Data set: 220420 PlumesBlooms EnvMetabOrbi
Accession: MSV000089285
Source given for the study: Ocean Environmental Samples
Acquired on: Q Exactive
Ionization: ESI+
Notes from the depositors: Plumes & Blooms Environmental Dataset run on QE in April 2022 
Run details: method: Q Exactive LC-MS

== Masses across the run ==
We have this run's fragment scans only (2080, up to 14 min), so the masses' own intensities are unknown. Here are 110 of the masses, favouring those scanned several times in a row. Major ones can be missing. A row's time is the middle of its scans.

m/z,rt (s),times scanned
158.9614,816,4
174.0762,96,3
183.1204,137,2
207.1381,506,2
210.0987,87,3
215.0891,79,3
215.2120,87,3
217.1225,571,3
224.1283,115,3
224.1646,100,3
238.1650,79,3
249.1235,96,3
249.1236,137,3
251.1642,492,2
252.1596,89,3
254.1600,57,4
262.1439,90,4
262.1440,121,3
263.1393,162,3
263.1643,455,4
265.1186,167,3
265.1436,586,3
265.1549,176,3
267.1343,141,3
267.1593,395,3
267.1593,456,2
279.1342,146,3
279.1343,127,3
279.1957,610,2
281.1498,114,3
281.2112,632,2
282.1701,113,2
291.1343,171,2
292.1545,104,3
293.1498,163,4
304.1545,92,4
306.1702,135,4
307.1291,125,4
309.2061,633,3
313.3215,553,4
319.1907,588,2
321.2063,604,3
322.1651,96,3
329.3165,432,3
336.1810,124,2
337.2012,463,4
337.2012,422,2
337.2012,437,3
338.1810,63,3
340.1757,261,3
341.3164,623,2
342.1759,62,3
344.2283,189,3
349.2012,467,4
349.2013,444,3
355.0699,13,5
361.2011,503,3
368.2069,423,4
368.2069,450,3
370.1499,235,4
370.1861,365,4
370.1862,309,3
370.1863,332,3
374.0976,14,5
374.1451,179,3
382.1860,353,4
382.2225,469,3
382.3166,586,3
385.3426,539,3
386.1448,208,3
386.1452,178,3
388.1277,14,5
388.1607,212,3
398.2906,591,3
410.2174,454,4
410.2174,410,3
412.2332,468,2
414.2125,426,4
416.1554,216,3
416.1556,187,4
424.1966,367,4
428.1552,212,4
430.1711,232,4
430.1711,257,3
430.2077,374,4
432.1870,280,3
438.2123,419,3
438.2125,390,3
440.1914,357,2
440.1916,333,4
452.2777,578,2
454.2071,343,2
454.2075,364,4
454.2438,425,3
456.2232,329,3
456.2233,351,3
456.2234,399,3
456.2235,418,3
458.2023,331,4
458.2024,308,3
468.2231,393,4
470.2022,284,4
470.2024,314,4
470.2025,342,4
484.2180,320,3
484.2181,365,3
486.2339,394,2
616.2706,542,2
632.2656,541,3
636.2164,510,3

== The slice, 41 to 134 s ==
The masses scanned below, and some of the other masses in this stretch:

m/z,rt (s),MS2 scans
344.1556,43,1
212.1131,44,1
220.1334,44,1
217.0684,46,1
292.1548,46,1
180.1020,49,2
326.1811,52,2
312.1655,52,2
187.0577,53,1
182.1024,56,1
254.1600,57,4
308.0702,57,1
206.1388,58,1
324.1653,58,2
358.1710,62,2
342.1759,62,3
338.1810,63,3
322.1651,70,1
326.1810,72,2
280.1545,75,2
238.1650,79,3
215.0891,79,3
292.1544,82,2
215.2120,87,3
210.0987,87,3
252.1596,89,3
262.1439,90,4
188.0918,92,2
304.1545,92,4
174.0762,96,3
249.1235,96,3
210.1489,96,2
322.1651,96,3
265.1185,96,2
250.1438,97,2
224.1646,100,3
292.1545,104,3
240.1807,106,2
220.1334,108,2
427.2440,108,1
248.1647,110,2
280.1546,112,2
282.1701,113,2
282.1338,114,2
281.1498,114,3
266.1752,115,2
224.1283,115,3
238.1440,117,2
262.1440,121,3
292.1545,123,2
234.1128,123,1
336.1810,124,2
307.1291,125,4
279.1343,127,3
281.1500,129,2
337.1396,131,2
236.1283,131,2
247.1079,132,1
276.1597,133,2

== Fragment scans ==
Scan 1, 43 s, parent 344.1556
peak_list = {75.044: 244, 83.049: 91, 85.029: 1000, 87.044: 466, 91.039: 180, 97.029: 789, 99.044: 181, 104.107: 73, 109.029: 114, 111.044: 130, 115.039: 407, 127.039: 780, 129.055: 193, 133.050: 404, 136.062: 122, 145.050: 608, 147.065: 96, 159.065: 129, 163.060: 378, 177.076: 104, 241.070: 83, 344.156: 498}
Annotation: C12H26NO10+; most likely C12H22O10 as [M+NH4]+. No structure assigned. Confidence 0.98. Likely class: Organooxygen compounds.
Peak formulas, by exact mass:
75.044: C3H7O2+
83.049: C5H7O+
85.029: C4H5O2+
87.044: C4H7O2+
91.039: C3H7O3+
97.029: C5H5O2+
99.044: C5H7O2+
109.029: C6H5O2+
111.044: C6H7O2+
115.039: C5H7O3+
127.039: C6H7O3+
129.055: C6H9O3+
133.050: C5H9O4+
145.050: C6H9O4+
147.065: C6H11O4+
159.065: C7H11O4+
163.060: C6H11O5+
177.076: C7H13O5+
241.070: C11H13O6+
344.156: C12H26NO10+ precursor

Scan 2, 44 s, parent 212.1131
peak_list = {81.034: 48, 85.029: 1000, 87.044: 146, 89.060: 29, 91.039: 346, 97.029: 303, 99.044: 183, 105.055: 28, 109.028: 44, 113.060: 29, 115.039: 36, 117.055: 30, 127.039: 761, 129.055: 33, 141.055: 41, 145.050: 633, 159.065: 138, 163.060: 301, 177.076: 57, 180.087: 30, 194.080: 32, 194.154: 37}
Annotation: Tentatively Methyl beta-galactoside, COC1OC(CO)C(O)C(O)C1O or a related isomer (C7H14O6, [M+NH4]+). Confidence 0.50. Likely class: Organooxygen compounds.
Peak formulas, by exact mass:
81.034: C5H5O+
85.029: C4H5O2+
87.044: C4H7O2+
91.039: C3H7O3+
97.029: C5H5O2+
99.044: C5H7O2+
109.028: C6H5O2+
127.039: C6H7O3+
141.055: C7H9O3+
145.050: C6H9O4+
159.065: C7H11O4+
163.060: C6H11O5+
177.076: C7H13O5+

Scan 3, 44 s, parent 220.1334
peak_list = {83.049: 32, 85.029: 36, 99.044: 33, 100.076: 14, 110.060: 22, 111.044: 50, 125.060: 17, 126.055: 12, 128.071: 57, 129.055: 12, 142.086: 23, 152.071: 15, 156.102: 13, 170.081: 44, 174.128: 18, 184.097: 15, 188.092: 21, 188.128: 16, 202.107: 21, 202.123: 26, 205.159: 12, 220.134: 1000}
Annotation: C13H18NO2+; most likely C13H17NO2 as [M+H]+. No structure assigned. Confidence 0.77.
Peak formulas, by exact mass:
83.049: C5H7O+
85.029: C4H5O2+
99.044: C5H7O2+
100.076: C5H10NO+
110.060: C6H8NO+
111.044: C6H7O2+
125.060: C7H9O2+
126.055: C6H8NO2+
128.071: C6H10NO2+
142.086: C7H12NO2+
152.071: C8H10NO2+
156.102: C8H14NO2+
174.128: C12H16N+
202.123: C13H16NO+
220.134: C13H18NO2+ precursor

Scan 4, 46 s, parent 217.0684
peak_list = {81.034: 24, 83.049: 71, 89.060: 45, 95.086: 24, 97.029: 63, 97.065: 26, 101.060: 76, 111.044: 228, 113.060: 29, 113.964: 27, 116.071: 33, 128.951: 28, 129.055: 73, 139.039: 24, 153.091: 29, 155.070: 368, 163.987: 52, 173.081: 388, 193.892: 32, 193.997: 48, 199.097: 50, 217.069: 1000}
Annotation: Comes out with scan 2, and the two masses fit one molecule, C7H14O6, as [M+NH4]+ there and [M+Na]+ here. So this ion is probably C7H14NaO6+.

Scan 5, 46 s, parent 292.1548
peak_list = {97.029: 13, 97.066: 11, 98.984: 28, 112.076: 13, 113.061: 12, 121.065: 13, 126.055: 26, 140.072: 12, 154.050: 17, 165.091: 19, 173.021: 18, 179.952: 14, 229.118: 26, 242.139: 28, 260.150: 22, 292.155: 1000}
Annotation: Best ion formula, uncertain: C16H22NO4+. This scan alone may not settle the call. Confidence 0.78.
Ranked candidates for C16H21NO4 [M+H]+:
4-cyano-4-(3,4-dimethoxyphenyl)-5-methylhexanoic acid, COc1ccc(C(C#N)(CCC(=O)O)C(C)C)cc1OC, p=0.13
CCC12c3c4ccc(O)c3OC1C(O)CCC2(O)C(N)C4, p=0.04
not listed, p=0.83
Peak formulas, by exact mass:
97.029: C5H5O2+
97.066: C6H9O+
112.076: C6H10NO+
113.061: C6H9O2+
121.065: C8H9O+
126.055: C6H8NO2+
154.050: C7H8NO3+
165.091: C10H13O2+
242.139: C12H20NO4+
292.155: C16H22NO4+ precursor

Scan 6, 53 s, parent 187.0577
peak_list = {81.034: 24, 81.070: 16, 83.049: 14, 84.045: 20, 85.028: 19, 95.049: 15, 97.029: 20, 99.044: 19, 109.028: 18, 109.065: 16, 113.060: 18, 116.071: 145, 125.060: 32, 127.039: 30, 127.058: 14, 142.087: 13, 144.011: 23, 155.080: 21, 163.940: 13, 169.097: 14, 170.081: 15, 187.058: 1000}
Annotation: C6H12NaO5+; most likely C6H12O5 as [M+Na]+. No structure assigned.

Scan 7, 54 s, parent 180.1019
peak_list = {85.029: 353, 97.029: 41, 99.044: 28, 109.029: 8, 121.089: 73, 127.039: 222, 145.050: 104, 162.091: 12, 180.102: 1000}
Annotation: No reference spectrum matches. Formula: undetermined. By mass alone: 99.044 C5H7O2+, 97.029 C5H5O2+, 85.029 C4H5O2+.

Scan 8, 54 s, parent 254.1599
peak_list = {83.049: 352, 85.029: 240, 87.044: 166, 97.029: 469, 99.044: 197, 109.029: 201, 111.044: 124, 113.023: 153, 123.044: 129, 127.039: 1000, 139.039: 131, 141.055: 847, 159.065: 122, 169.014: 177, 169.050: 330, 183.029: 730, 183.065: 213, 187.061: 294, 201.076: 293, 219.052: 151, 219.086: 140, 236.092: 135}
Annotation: Best ion formula, uncertain: C10H24NO6+. The call may need more than this one scan. Confidence 0.73.
Ranked candidates for C10H20O6 [M+NH4]+:
2-[2-(2-methoxyethoxy)ethoxy]ethyl 2-methoxyacetate, COCCOCCOCCOC(=O)COC, p=0.10
methyl 2-[2-[2-(2-methoxyethoxy)ethoxy]ethoxy]acetate, COCCOCCOCCOCC(=O)OC, p=0.08
COCCOCCOCCOC(=O)C(C)O (in silico), p=0.08
not listed, p=0.74
Peak formulas, by exact mass:
83.049: C5H7O+
85.029: C4H5O2+
87.044: C4H7O2+
97.029: C5H5O2+
99.044: C5H7O2+
109.029: C6H5O2+
111.044: C6H7O2+
113.023: C5H5O3+
123.044: C7H7O2+
127.039: C6H7O3+
139.039: C7H7O3+
141.055: C7H9O3+
159.065: C7H11O4+

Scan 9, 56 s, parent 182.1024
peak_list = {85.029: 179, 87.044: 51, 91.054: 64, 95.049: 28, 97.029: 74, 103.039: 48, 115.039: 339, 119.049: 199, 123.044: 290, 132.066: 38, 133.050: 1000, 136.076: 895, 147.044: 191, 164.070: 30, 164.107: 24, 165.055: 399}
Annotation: Appears at about the same time as scan 6, and together they fit one molecule, C6H12O5, as [M+Na]+ there and [M+NH4]+ here. So this ion is probably C6H16NO5+.

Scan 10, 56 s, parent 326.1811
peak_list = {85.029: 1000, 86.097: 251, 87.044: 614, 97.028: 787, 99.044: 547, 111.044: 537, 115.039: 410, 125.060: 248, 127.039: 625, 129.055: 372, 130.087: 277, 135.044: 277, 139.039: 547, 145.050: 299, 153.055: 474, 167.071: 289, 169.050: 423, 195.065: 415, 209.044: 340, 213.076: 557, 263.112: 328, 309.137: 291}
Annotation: Best ion formula, uncertain: C13H28NO8+. The call may need more than this one scan. Confidence 0.71.
Peak formulas, by exact mass:
85.029: C4H5O2+
87.044: C4H7O2+
97.028: C5H5O2+
99.044: C5H7O2+
111.044: C6H7O2+
115.039: C5H7O3+
125.060: C7H9O2+
127.039: C6H7O3+
129.055: C6H9O3+
135.044: C8H7O2+
139.039: C7H7O3+
145.050: C6H9O4+
153.055: C8H9O3+
167.071: C9H11O3+
169.050: C8H9O4+
195.065: C10H11O4+
213.076: C10H13O5+
263.112: C11H19O7+

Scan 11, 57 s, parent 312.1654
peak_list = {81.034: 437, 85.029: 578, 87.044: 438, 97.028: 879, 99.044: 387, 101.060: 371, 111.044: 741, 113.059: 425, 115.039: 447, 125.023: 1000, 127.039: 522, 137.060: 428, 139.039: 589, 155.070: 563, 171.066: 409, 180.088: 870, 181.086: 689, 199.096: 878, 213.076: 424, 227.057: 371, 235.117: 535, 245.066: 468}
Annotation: Best ion formula, uncertain: C12H26NO8+. This ion alone may not settle the call. Confidence 0.79.
Peak formulas, by exact mass:
81.034: C5H5O+
85.029: C4H5O2+
87.044: C4H7O2+
97.028: C5H5O2+
99.044: C5H7O2+
101.060: C5H9O2+
111.044: C6H7O2+
113.059: C6H9O2+
115.039: C5H7O3+
125.023: C6H5O3+
127.039: C6H7O3+
137.060: C8H9O2+
139.039: C7H7O3+
155.070: C8H11O3+
171.066: C8H11O4+
181.086: C10H13O3+
199.096: C10H15O4+
213.076: C10H13O5+

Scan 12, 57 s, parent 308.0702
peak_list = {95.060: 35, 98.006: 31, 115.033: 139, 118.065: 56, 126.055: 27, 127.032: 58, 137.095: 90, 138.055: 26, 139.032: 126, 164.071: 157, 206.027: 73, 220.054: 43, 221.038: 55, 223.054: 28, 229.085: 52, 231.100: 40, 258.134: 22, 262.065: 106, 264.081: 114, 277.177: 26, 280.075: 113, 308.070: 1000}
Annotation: C13H14N3O4S+; most likely C13H13N3O4S as [M+H]+. No structure assigned. Confidence 0.80.
Peak formulas, by exact mass:
95.060: C5H7N2+
98.006: C4H4NS+
115.033: C4H7N2S+
118.065: C8H8N+
126.055: C6H8NO2+
127.032: C5H7N2S+
137.095: C7H11N3+•
138.055: C7H8NO2+
139.032: C6H7N2S+
164.071: C9H10NO2+
206.027: C10H8NO2S+
220.054: C10H10N3OS+
221.038: C10H9N2O2S+
223.054: C10H11N2O2S+
229.085: C12H11N3O2+•
231.100: C12H13N3O2+•
262.065: C12H12N3O2S+
264.081: C12H14N3O2S+
280.075: C12H14N3O3S+
308.070: C13H14N3O4S+ precursor

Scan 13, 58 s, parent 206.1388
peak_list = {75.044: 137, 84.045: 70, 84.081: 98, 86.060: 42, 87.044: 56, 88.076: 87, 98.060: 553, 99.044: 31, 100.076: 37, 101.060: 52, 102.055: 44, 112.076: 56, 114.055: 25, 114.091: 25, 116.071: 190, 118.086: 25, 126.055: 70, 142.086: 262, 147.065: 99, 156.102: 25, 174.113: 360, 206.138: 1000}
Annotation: Composition C9H20NO4+; not identified further. This scan alone may not settle the call. Confidence 0.98.
Peak formulas, by exact mass:
75.044: C3H7O2+
84.045: C4H6NO+
84.081: C5H10N+
86.060: C4H8NO+
87.044: C4H7O2+
88.076: C4H10NO+
98.060: C5H8NO+
99.044: C5H7O2+
100.076: C5H10NO+
101.060: C5H9O2+
102.055: C4H8NO2+
112.076: C6H10NO+
114.091: C6H12NO+
116.071: C5H10NO2+
118.086: C5H12NO2+
126.055: C6H8NO2+
142.086: C7H12NO2+
147.065: C6H11O4+
156.102: C8H14NO2+
174.113: C8H16NO3+
206.138: C9H20NO4+ precursor

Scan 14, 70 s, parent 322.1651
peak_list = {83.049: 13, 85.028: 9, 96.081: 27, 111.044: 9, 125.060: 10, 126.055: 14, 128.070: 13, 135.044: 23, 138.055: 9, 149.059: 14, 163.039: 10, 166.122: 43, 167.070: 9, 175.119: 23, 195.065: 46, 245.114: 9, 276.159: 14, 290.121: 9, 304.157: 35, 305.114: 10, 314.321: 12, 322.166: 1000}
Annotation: Composition C17H24NO5+; not identified further. Confidence 0.96.
Peak formulas, by exact mass:
83.049: C5H7O+
85.028: C4H5O2+
96.081: C6H10N+
111.044: C6H7O2+
125.060: C7H9O2+
126.055: C6H8NO2+
128.070: C6H10NO2+
135.044: C8H7O2+
138.055: C7H8NO2+
149.059: C9H9O2+
163.039: C9H7O3+
166.122: C10H16NO+
167.070: C9H11O3+
195.065: C10H11O4+
276.159: C16H22NO3+
322.166: C17H24NO5+ precursor

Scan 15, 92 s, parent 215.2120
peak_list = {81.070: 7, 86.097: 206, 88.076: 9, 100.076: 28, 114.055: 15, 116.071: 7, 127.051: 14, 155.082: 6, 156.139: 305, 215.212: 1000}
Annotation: C12H27N2O+; most likely C12H26N2O as [M+H]+. No structure assigned. Confidence 0.87.
Peak formulas, by exact mass:
86.097: C5H12N+
100.076: C5H10NO+
156.139: C9H18NO+
215.212: C12H27N2O+ precursor

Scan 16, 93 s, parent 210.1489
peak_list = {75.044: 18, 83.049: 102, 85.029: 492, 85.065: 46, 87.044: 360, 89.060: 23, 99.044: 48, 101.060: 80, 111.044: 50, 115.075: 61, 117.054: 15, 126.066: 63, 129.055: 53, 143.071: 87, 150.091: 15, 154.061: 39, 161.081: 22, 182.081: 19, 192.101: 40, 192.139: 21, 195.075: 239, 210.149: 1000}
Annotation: Composition C12H20NO2+; not identified further. Confidence 0.99.
Peak formulas, by exact mass:
83.049: C5H7O+
85.029: C4H5O2+
85.065: C5H9O+
87.044: C4H7O2+
99.044: C5H7O2+
101.060: C5H9O2+
111.044: C6H7O2+
115.075: C6H11O2+
192.139: C12H18NO+
210.149: C12H20NO2+ precursor

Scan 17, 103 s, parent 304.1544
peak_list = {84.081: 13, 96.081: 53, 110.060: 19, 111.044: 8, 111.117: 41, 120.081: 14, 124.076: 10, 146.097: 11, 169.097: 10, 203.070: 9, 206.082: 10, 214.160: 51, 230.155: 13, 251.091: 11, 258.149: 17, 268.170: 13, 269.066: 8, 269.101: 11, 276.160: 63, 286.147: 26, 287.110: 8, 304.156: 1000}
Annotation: Composition C17H22NO4+; not identified further. Confidence 0.98.
Peak formulas, by exact mass:
84.081: C5H10N+
96.081: C6H10N+
110.060: C6H8NO+
111.044: C6H7O2+
111.117: C8H15+
120.081: C8H10N+
124.076: C7H10NO+
146.097: C10H12N+
203.070: C12H11O3+
206.082: C11H12NO3+
214.160: C15H20N+
230.155: C15H20NO+
258.149: C16H20NO2+
276.160: C16H22NO3+
304.156: C17H22NO4+ precursor

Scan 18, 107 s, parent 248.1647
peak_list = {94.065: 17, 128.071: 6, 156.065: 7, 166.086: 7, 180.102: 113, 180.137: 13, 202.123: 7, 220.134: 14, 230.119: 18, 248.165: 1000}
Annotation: Composition C15H22NO2+; not identified further. Confidence 0.99.
Peak formulas, by exact mass:
94.065: C6H8N+
128.071: C6H10NO2+
166.086: C9H12NO2+
180.102: C10H14NO2+
202.123: C13H16NO+
220.134: C13H18NO2+
248.165: C15H22NO2+ precursor

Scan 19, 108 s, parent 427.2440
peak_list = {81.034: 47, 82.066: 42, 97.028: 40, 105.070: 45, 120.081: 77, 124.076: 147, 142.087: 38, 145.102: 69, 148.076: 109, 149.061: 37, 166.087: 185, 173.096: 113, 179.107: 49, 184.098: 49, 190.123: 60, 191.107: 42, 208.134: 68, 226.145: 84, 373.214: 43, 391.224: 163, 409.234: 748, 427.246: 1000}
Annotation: C21H35N2O7+; most likely C21H34N2O7 as [M+H]+. No structure assigned. Confidence 0.71.
Peak formulas, by exact mass:
81.034: C5H5O+
82.066: C5H8N+
97.028: C5H5O2+
105.070: C8H9+
120.081: C8H10N+
124.076: C7H10NO+
142.087: C7H12NO2+
145.102: C11H13+
148.076: C9H10NO+
149.061: C9H9O2+
166.087: C9H12NO2+
173.096: C12H13O+
179.107: C11H15O2+
184.098: C9H14NO3+
190.123: C12H16NO+
191.107: C12H15O2+
208.134: C12H18NO2+
226.145: C12H20NO3+
373.214: C21H29N2O4+
391.224: C21H31N2O5+
409.234: C21H33N2O6+
427.246: C21H35N2O7+ precursor

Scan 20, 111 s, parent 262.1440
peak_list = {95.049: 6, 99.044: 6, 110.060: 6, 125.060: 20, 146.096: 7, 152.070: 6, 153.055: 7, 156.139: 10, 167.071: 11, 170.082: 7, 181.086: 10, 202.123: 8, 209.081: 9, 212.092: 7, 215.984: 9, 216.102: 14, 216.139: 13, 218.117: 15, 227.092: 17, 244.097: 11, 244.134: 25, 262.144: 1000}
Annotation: Composition C15H20NO3+; not identified further. Confidence 0.98.
Peak formulas, by exact mass:
95.049: C6H7O+
99.044: C5H7O2+
110.060: C6H8NO+
125.060: C7H9O2+
146.096: C10H12N+
152.070: C8H10NO2+
153.055: C8H9O3+
167.071: C9H11O3+
170.082: C8H12NO3+
181.086: C10H13O3+
202.123: C13H16NO+
216.102: C13H14NO2+
216.139: C14H18NO+
218.117: C13H16NO2+
244.134: C15H18NO2+
262.144: C15H20NO3+ precursor

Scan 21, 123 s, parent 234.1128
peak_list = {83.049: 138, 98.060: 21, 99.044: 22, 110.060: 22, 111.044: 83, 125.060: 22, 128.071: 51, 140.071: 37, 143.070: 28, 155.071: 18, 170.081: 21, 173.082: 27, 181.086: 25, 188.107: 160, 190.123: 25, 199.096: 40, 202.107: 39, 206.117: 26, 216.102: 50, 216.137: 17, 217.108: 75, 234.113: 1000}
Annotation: Composition C13H16NO3+; not identified further. Confidence 1.00.
Peak formulas, by exact mass:
83.049: C5H7O+
98.060: C5H8NO+
99.044: C5H7O2+
110.060: C6H8NO+
111.044: C6H7O2+
125.060: C7H9O2+
128.071: C6H10NO2+
140.071: C7H10NO2+
143.070: C7H11O3+
155.071: C8H11O3+
170.081: C8H12NO3+
181.086: C10H13O3+
188.107: C12H14NO+
190.123: C12H16NO+
206.117: C12H16NO2+
216.102: C13H14NO2+
234.113: C13H16NO3+ precursor

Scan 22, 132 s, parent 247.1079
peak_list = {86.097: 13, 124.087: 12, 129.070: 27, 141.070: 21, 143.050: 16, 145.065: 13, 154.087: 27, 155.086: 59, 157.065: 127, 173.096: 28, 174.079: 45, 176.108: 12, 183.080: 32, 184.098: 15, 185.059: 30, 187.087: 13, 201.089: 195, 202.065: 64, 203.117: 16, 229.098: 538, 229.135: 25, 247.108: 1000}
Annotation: C13H15N2O3+; most likely C13H14N2O3 as [M+H]+. No structure assigned. Confidence 0.94.
Peak formulas, by exact mass:
129.070: C10H9+
154.087: C8H12NO2+
155.086: C12H11+
157.065: C11H9O+
173.096: C12H13O+
185.059: C12H9O2+
229.098: C13H13N2O2+
247.108: C13H15N2O3+ precursor

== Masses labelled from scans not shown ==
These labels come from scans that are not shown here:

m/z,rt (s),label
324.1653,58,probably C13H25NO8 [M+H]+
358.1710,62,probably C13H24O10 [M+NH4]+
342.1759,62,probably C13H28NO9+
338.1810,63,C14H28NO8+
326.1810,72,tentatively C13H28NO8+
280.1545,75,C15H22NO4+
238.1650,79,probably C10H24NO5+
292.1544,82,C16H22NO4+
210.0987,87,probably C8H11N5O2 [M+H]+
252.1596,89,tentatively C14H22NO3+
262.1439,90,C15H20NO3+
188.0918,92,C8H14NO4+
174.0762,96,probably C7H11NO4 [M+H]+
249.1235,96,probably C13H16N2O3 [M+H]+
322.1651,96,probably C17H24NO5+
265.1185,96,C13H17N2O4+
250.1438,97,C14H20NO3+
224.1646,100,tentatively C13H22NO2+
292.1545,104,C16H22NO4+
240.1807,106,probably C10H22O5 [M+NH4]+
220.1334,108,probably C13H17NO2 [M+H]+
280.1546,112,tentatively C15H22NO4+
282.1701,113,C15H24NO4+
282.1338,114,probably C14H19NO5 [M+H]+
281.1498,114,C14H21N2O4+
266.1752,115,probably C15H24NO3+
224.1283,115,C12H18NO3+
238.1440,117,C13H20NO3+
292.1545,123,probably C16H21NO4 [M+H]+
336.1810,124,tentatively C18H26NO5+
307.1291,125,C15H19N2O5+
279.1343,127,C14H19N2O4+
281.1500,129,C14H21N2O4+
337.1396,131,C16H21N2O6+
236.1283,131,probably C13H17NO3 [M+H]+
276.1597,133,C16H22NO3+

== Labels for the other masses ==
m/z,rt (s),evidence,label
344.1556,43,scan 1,probably C12H22O10 [M+NH4]+
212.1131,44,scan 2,"tentatively Methyl beta-galactoside or an isomer, C7H14O6 [M+NH4]+"
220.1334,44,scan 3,probably C13H17NO2 [M+H]+
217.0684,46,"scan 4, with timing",probably [M+Na]+ of the molecule that gives 212.1131 (tentatively Methyl beta-galactoside or an isomer)
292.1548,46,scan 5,tentatively C16H22NO4+
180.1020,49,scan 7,no label
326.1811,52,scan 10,tentatively C13H28NO8+
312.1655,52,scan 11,tentatively C12H26NO8+
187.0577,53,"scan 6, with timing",probably [M+Na]+ of the molecule that gives 182.1024 (C6H12O5)
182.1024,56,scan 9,probably C6H12O5 [M+NH4]+ (the spectrum may be mixed)
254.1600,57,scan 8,tentatively C10H24NO6+
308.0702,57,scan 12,probably C13H13N3O4S [M+H]+
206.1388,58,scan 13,probably C9H20NO4+
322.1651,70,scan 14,C17H24NO5+
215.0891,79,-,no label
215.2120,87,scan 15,probably C12H26N2O [M+H]+
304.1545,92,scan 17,C17H22NO4+
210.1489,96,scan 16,C12H20NO2+
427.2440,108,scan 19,probably C21H34N2O7 [M+H]+
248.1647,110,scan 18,C15H22NO2+
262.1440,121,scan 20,C15H20NO3+
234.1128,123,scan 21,C13H16NO3+
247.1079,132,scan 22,probably C13H14N2O3 [M+H]+

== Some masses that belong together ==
- At 44 s, 2 masses probably come from one molecule, tentatively Methyl beta-galactoside or an isomer (C7H14O6): 212.1131 [M+NH4]+ and 217.0684 [M+Na]+.
- At 56 s, 2 masses probably come from one molecule, C6H12O5: 182.1024 [M+NH4]+ and 187.0577 [M+Na]+.